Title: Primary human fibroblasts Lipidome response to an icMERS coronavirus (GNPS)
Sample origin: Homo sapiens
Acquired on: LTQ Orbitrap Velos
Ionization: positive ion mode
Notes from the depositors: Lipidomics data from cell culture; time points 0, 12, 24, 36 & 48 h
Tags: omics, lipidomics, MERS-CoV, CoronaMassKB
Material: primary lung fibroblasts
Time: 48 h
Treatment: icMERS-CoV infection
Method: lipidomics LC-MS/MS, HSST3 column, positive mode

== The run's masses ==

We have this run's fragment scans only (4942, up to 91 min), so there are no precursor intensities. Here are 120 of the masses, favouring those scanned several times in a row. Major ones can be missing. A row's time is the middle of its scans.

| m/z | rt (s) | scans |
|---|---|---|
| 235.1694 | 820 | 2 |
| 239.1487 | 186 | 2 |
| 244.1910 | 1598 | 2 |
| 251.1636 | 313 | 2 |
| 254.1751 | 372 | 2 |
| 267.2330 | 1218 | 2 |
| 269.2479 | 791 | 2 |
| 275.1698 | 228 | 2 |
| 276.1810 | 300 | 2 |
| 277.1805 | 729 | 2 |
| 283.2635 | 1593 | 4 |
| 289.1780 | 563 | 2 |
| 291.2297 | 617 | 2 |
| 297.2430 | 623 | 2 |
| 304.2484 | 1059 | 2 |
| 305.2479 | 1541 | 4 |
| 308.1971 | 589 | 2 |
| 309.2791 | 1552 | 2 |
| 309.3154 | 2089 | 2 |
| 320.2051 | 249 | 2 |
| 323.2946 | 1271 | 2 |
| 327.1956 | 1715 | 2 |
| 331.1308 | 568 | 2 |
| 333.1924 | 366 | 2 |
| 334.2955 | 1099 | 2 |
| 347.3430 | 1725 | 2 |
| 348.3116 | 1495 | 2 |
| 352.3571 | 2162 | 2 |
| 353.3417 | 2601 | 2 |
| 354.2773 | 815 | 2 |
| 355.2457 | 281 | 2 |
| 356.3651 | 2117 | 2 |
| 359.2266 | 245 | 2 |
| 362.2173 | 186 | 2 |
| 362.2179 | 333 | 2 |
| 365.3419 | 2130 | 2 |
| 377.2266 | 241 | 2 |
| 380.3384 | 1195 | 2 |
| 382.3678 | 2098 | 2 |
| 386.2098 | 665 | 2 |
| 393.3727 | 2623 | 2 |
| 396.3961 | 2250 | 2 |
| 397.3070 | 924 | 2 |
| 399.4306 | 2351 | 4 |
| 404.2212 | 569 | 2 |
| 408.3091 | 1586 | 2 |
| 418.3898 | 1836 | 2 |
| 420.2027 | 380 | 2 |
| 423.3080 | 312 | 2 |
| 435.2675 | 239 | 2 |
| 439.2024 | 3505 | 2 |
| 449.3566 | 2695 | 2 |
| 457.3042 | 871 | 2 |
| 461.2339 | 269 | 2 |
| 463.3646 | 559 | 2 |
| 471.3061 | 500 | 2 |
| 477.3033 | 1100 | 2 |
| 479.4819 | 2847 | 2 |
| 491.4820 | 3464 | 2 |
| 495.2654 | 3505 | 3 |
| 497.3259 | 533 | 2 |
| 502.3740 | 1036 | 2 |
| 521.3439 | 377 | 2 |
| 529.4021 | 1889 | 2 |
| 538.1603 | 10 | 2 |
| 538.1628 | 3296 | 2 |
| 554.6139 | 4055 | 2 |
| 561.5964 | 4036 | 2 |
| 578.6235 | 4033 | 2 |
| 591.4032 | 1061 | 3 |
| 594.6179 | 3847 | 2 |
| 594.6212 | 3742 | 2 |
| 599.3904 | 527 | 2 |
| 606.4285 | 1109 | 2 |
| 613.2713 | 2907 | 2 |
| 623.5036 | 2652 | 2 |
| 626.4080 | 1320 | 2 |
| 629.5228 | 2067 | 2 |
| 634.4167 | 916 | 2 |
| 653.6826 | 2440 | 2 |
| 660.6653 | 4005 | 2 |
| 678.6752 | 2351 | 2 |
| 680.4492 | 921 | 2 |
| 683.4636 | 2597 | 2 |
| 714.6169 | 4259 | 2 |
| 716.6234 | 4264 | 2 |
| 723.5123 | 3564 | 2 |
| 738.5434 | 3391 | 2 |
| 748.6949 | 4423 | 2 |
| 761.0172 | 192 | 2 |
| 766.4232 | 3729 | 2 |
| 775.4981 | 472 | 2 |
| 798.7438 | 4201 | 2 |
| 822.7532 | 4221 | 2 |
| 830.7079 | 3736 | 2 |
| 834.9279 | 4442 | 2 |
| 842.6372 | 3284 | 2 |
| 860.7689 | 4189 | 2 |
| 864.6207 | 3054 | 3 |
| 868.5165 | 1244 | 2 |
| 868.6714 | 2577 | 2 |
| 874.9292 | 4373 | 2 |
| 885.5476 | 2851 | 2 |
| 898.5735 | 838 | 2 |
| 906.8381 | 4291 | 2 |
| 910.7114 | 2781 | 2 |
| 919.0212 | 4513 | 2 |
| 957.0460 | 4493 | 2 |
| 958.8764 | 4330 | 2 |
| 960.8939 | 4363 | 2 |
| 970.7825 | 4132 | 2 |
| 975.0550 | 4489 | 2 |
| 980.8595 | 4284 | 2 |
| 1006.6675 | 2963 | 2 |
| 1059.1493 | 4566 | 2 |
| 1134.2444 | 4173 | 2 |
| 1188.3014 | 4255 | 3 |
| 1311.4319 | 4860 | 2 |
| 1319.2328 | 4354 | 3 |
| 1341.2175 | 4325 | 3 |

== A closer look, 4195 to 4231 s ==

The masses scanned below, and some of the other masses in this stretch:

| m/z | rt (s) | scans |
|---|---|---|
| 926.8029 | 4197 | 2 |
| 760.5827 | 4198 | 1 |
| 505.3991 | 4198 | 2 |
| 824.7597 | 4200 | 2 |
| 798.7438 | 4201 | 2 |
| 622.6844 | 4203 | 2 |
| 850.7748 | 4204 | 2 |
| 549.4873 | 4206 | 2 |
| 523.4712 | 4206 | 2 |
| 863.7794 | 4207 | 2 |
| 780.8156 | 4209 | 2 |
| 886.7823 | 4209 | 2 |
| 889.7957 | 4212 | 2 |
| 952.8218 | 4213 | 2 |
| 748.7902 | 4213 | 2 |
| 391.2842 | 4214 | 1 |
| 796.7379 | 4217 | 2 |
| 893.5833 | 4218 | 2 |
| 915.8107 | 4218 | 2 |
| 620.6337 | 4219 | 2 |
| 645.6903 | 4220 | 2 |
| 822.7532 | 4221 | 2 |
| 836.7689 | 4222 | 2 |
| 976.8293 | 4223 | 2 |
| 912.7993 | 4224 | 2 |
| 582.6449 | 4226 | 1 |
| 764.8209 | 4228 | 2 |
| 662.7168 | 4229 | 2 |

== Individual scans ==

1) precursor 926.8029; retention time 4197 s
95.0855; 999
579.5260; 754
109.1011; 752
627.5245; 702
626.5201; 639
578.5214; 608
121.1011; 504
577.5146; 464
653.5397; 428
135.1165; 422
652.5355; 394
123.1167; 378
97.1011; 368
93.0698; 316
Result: Tentative composition C59H106NO6+. The selected precursor is its M+2 isotope peak. Confidence 0.69.

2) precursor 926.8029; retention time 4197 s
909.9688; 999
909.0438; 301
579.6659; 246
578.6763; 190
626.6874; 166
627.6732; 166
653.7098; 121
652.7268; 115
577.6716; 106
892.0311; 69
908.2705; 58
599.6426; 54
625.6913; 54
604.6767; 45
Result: Tentative composition C59H106NO6+. The selected precursor is its M+2 isotope peak.

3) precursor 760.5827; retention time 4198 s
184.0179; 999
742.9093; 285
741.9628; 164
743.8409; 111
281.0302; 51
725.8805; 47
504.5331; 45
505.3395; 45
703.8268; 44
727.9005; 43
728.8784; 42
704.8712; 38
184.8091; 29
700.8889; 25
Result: Tentative composition C42H83NO8P+. This scan alone may not settle the call. Much of the strong signal is not assigned to this ion.

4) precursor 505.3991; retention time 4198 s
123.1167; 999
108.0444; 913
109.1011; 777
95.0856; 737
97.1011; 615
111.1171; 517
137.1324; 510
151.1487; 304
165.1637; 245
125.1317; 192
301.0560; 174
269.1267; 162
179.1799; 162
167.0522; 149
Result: Formula candidates: C30H53N2O4+ 0.51. Top candidate: [M+H]+ of C30H52N2O4. If C30H53N2O4+: assigned ions: 179.1799 C13H23+, 165.1637 C12H21+, 151.1487 C11H19+, 137.1324 C10H17+, 125.1317 C9H17+, 123.1167 C9H15+, 111.1171 C8H15+, 109.1011 C8H13+, 108.0444 C6H6NO+, 97.1011 C7H13+, 95.0856 C7H11+.

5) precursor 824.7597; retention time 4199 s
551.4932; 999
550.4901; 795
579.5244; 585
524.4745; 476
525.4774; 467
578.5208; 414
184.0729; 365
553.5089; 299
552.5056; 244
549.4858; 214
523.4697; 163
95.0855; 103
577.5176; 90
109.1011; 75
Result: By mass alone: 109.1011 C8H13+, 95.0855 C7H11+.

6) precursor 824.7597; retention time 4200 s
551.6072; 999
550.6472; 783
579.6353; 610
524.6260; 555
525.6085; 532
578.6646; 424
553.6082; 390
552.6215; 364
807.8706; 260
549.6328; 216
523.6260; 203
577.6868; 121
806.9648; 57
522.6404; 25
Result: Tentative composition C51H100NO6+. The selected precursor is its M+2 isotope peak.

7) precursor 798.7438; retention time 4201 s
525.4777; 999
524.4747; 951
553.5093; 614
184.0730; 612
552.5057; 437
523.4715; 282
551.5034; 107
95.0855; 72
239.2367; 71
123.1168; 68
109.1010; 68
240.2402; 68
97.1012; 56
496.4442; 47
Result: By mass alone: 123.1168 C9H15+, 109.1010 C8H13+, 97.1012 C7H13+, 95.0855 C7H11+.

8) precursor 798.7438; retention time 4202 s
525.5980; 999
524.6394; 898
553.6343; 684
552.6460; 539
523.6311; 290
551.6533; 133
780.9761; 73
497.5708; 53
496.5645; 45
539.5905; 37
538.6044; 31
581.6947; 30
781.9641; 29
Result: Tentative composition C49H98NO6+. The selected precursor is its M+2 isotope peak.

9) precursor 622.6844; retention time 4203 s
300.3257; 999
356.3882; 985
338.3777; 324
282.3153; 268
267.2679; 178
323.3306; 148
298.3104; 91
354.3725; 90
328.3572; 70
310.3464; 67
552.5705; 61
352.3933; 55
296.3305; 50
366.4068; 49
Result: Formula candidates: C42H88NO+ 0.70. If C42H88NO+: fragments: 366.4068 C25H52N+, 356.3882 C23H50NO+, 354.3725 C23H48NO+, 352.3933 C24H50N+, 338.3777 C23H48N+, 328.3572 C21H46NO+, 323.3306 C22H43O+, 310.3464 C21H44N+, 300.3257 C19H42NO+, 298.3104 C19H40NO+, 296.3305 C20H42N+, 282.3153 C19H40N+, 267.2679 C18H35O+.

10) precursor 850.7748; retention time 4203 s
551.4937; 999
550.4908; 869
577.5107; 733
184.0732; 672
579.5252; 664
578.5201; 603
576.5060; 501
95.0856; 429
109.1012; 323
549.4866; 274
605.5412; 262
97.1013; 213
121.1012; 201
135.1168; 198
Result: By mass alone: 135.1168 C10H15+, 121.1012 C9H13+, 109.1012 C8H13+, 97.1013 C7H13+, 95.0856 C7H11+.

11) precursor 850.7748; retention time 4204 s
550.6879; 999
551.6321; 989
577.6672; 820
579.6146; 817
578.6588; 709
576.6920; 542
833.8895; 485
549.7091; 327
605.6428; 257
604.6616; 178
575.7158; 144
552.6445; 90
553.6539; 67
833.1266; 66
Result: Tentative composition C53H102NO6+. The selected precursor is its M+2 isotope peak.

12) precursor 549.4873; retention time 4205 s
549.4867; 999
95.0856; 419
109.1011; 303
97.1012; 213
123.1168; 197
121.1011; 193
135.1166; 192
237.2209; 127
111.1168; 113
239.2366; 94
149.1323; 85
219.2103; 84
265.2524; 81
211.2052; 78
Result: Composition C35H65O4+; not identified further. Confidence 0.99. Likely class: Glycerolipids.
Peak formulas, by exact mass: 549.4867 = C35H65O4+ (precursor); 265.2524 = C18H33O+; 239.2366 = C16H31O+; 237.2209 = C16H29O+; 219.2103 = C16H27+; 211.2052 = C14H27O+; 149.1323 = C11H17+; 135.1166 = C10H15+; 123.1168 = C9H15+; 121.1011 = C9H13+; 111.1168 = C8H15+; 109.1011 = C8H13+; 97.1012 = C7H13+; 95.0856 = C7H11+

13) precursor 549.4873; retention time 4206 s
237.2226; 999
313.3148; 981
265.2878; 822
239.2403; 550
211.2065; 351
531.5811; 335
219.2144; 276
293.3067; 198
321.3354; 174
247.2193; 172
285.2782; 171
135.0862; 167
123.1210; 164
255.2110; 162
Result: Composition C35H65O4+; not identified further.

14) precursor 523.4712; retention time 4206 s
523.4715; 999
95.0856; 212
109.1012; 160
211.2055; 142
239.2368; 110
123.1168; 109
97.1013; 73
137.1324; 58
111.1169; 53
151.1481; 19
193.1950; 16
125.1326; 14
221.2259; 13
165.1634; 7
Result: Tentative composition C33H63O4+.
Peak formulas, by exact mass: 523.4715 = C33H63O4+ (precursor); 239.2368 = C16H31O+; 221.2259 = C16H29+; 211.2055 = C14H27O+; 193.1950 = C14H25+; 151.1481 = C11H19+; 137.1324 = C10H17+; 125.1326 = C9H17+; 123.1168 = C9H15+; 111.1169 = C8H15+; 109.1012 = C8H13+; 97.1013 = C7H13+; 95.0856 = C7H11+

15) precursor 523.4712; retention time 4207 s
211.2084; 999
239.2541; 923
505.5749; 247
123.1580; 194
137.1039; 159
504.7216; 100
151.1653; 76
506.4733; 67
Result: Composition C33H63O4+; not identified further. This scan alone may not settle the call.

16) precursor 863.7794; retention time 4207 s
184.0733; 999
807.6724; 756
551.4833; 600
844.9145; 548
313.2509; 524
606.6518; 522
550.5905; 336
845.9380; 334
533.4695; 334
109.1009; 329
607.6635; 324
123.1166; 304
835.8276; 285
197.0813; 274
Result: By mass alone: 123.1166 C9H15+, 109.1009 C8H13+.

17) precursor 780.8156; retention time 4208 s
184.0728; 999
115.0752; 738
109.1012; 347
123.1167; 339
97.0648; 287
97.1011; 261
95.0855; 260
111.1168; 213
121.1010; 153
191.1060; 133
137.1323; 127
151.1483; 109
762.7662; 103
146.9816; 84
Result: By mass alone: 151.1483 C11H19+, 137.1323 C10H17+, 123.1167 C9H15+, 121.1010 C9H13+, 111.1168 C8H15+, 109.1012 C8H13+, 97.1011 C7H13+, 95.0855 C7H11+.

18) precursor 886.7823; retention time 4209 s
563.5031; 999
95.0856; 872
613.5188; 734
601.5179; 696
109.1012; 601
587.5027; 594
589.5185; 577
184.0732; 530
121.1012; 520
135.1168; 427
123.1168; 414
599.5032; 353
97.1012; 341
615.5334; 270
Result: triacylglycerol; TG 53:4; C56H100O6; [M+NH4]+. Only the total of carbons and double bonds is known.
Peak formulas, by exact mass: 615.5334 = C40H71O4+; 613.5188 = C40H69O4+; 601.5179 = C39H69O4+; 599.5032 = C39H67O4+; 589.5185 = C38H69O4+; 587.5027 = C38H67O4+; 563.5031 = C36H67O4+; 135.1168 = C10H15+; 123.1168 = C9H15+; 121.1012 = C9H13+; 109.1012 = C8H13+; 97.1012 = C7H13+; 95.0856 = C7H11+

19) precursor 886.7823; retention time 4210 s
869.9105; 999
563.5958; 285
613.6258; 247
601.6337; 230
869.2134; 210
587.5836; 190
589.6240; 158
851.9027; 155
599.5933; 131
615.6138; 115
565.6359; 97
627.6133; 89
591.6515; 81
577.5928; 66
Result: Tentative composition C56H104NO6+.

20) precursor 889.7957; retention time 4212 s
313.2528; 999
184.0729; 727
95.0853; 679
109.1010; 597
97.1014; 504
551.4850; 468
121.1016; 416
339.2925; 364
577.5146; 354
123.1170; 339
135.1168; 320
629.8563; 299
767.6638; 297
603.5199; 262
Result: By mass alone: 135.1168 C10H15+, 123.1170 C9H15+, 121.1016 C9H13+, 109.1010 C8H13+, 97.1014 C7H13+, 95.0853 C7H11+.

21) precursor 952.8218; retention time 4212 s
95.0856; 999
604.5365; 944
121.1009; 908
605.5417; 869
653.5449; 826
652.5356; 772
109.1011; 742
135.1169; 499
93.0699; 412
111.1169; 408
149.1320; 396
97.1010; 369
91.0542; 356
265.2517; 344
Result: Tentative composition C61H108NO6+.

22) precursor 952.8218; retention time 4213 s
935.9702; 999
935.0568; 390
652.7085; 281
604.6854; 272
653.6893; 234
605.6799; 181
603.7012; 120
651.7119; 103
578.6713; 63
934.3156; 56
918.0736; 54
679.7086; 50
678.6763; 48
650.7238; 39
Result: Tentative composition C61H108NO6+. The selected precursor is its M+2 isotope peak.

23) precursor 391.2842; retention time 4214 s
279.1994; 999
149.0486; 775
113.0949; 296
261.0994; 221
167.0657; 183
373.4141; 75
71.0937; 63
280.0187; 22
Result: Tentative composition C24H39O4+. Much of the strong signal is not assigned to this ion.

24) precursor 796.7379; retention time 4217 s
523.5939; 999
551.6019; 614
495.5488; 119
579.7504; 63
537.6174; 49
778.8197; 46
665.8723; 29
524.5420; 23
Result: Composition C49H98NO6+; not identified further. This scan alone may not settle the call.

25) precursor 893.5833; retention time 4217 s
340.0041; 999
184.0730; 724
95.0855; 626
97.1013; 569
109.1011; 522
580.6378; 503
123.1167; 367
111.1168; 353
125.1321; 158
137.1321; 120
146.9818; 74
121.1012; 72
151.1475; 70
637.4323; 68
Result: By mass alone: 151.1475 C11H19+, 137.1321 C10H17+, 125.1321 C9H17+, 123.1167 C9H15+, 121.1012 C9H13+, 111.1168 C8H15+, 109.1011 C8H13+, 97.1013 C7H13+, 95.0855 C7H11+.

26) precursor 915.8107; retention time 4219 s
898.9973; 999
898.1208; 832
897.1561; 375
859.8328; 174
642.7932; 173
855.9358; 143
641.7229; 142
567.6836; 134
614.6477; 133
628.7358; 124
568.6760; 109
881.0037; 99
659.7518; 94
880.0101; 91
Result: Tentative composition C57H107N2O6+. This ion alone may not settle the call.

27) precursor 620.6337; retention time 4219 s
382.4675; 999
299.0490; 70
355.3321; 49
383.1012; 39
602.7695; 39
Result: Composition C41H82NO2+; not identified further. This scan alone may not settle the call. Much of the strong signal is not assigned to this ion.

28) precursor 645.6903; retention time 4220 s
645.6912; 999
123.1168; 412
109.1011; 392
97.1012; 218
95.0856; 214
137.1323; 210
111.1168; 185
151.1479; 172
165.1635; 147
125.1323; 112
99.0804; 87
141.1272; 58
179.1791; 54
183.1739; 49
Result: Formula candidates: C45H89O+ 0.77. Top candidate: [M+H]+ of C45H88O. If C45H89O+: peaks explained: 183.1739 C12H23O+, 179.1791 C13H23+, 165.1635 C12H21+, 151.1479 C11H19+, 141.1272 C9H17O+, 137.1323 C10H17+, 125.1323 C9H17+, 123.1168 C9H15+, 111.1168 C8H15+, 109.1011 C8H13+, 99.0804 C6H11O+, 97.1012 C7H13+, 95.0856 C7H11+.

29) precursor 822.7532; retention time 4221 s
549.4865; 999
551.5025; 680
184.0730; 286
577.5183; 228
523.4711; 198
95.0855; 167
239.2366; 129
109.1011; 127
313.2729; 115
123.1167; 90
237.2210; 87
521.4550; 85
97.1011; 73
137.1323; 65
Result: [M+NH4]+ of TG 48:1, C51H96O6 (rule-based lipid annotation).
Peak formulas, by exact mass: 577.5183 = C37H69O4+; 551.5025 = C35H67O4+; 549.4865 = C35H65O4+; 523.4711 = C33H63O4+; 521.4550 = C33H61O4+; 313.2729 = C19H37O3+; 239.2366 = C16H31O+; 237.2210 = C16H29O+; 137.1323 = C10H17+; 123.1167 = C9H15+; 109.1011 = C8H13+; 97.1011 = C7H13+; 95.0855 = C7H11+

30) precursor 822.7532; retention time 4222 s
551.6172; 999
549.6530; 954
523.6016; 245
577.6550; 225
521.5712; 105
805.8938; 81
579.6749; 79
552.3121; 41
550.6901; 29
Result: Composition C51H100NO6+; not identified further. This scan alone may not settle the call.

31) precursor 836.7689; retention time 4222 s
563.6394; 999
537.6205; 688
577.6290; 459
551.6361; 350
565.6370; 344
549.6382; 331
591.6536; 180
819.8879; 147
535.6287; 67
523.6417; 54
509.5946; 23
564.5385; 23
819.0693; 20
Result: Composition C52H102NO6+; not identified further. This scan alone may not settle the call.

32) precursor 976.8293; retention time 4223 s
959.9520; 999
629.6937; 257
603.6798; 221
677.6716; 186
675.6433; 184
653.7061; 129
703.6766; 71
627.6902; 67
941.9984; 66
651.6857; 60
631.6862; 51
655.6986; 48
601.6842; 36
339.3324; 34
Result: Tentative composition C63H110NO6+. Much of the strong signal is not assigned to this ion.

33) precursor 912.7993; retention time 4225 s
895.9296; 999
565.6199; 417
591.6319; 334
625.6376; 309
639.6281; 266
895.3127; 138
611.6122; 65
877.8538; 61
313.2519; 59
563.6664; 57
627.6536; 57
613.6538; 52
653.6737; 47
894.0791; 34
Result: Tentative composition C58H106NO6+.

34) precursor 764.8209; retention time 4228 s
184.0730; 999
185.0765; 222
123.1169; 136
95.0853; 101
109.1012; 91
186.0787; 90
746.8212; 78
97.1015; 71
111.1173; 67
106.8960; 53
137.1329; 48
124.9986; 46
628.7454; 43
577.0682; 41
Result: By mass alone: 123.1169 C9H15+, 111.1173 C8H15+, 109.1012 C8H13+, 97.1015 C7H13+, 95.0853 C7H11+.

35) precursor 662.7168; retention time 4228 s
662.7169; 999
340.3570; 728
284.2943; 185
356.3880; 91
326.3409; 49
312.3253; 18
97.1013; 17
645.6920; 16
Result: Tentative composition C45H92NO+. Confidence 0.67.
Peak formulas, by exact mass: 662.7169 = C45H92NO+ (precursor); 356.3880 = C23H50NO+; 340.3570 = C22H46NO+; 326.3409 = C21H44NO+; 284.2943 = C18H38NO+

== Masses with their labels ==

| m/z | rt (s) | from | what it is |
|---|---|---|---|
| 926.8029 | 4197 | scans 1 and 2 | perhaps an isotope peak of C59H106NO6+ |
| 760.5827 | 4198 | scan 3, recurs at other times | tentatively C42H83NO8P+ (the spectrum may be mixed) (perhaps background, or a peak's tail) |
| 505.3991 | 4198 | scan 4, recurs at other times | unknown (perhaps background, or a peak's tail) |
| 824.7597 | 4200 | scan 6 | perhaps an isotope peak of C51H100NO6+ |
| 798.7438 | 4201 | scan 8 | perhaps an isotope peak of C49H98NO6+ |
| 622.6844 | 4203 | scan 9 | unknown |
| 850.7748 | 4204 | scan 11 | perhaps an isotope peak of C53H102NO6+ |
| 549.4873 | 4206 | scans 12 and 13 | C35H65O4+ |
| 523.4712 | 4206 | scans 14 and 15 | tentatively C33H63O4+ |
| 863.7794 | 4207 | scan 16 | unknown |
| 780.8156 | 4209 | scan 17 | unknown |
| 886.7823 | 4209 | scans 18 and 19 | TG 53:4, C56H100O6 [M+NH4]+ |
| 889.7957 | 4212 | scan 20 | unknown |
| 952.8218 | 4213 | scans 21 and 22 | perhaps an isotope peak of C61H108NO6+ |
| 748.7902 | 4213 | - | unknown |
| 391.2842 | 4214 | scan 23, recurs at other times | tentatively C24H39O4+ (the spectrum may be mixed) (perhaps background, or a peak's tail) |
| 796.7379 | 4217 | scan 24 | probably C49H98NO6+ |
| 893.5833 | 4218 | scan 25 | unknown |
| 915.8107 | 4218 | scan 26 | tentatively C57H107N2O6+ |
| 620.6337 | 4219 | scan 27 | probably C41H82NO2+ (the spectrum may be mixed) |
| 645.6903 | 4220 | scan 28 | unknown |
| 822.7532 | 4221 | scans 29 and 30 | TG 48:1, C51H96O6 [M+NH4]+ |
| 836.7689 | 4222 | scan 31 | probably C52H102NO6+ |
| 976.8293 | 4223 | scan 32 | tentatively C63H110NO6+ (the spectrum may be mixed) |
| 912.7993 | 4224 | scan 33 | tentatively C58H106NO6+ |
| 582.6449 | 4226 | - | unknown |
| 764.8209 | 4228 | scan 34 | unknown |
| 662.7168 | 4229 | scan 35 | tentatively C45H92NO+ |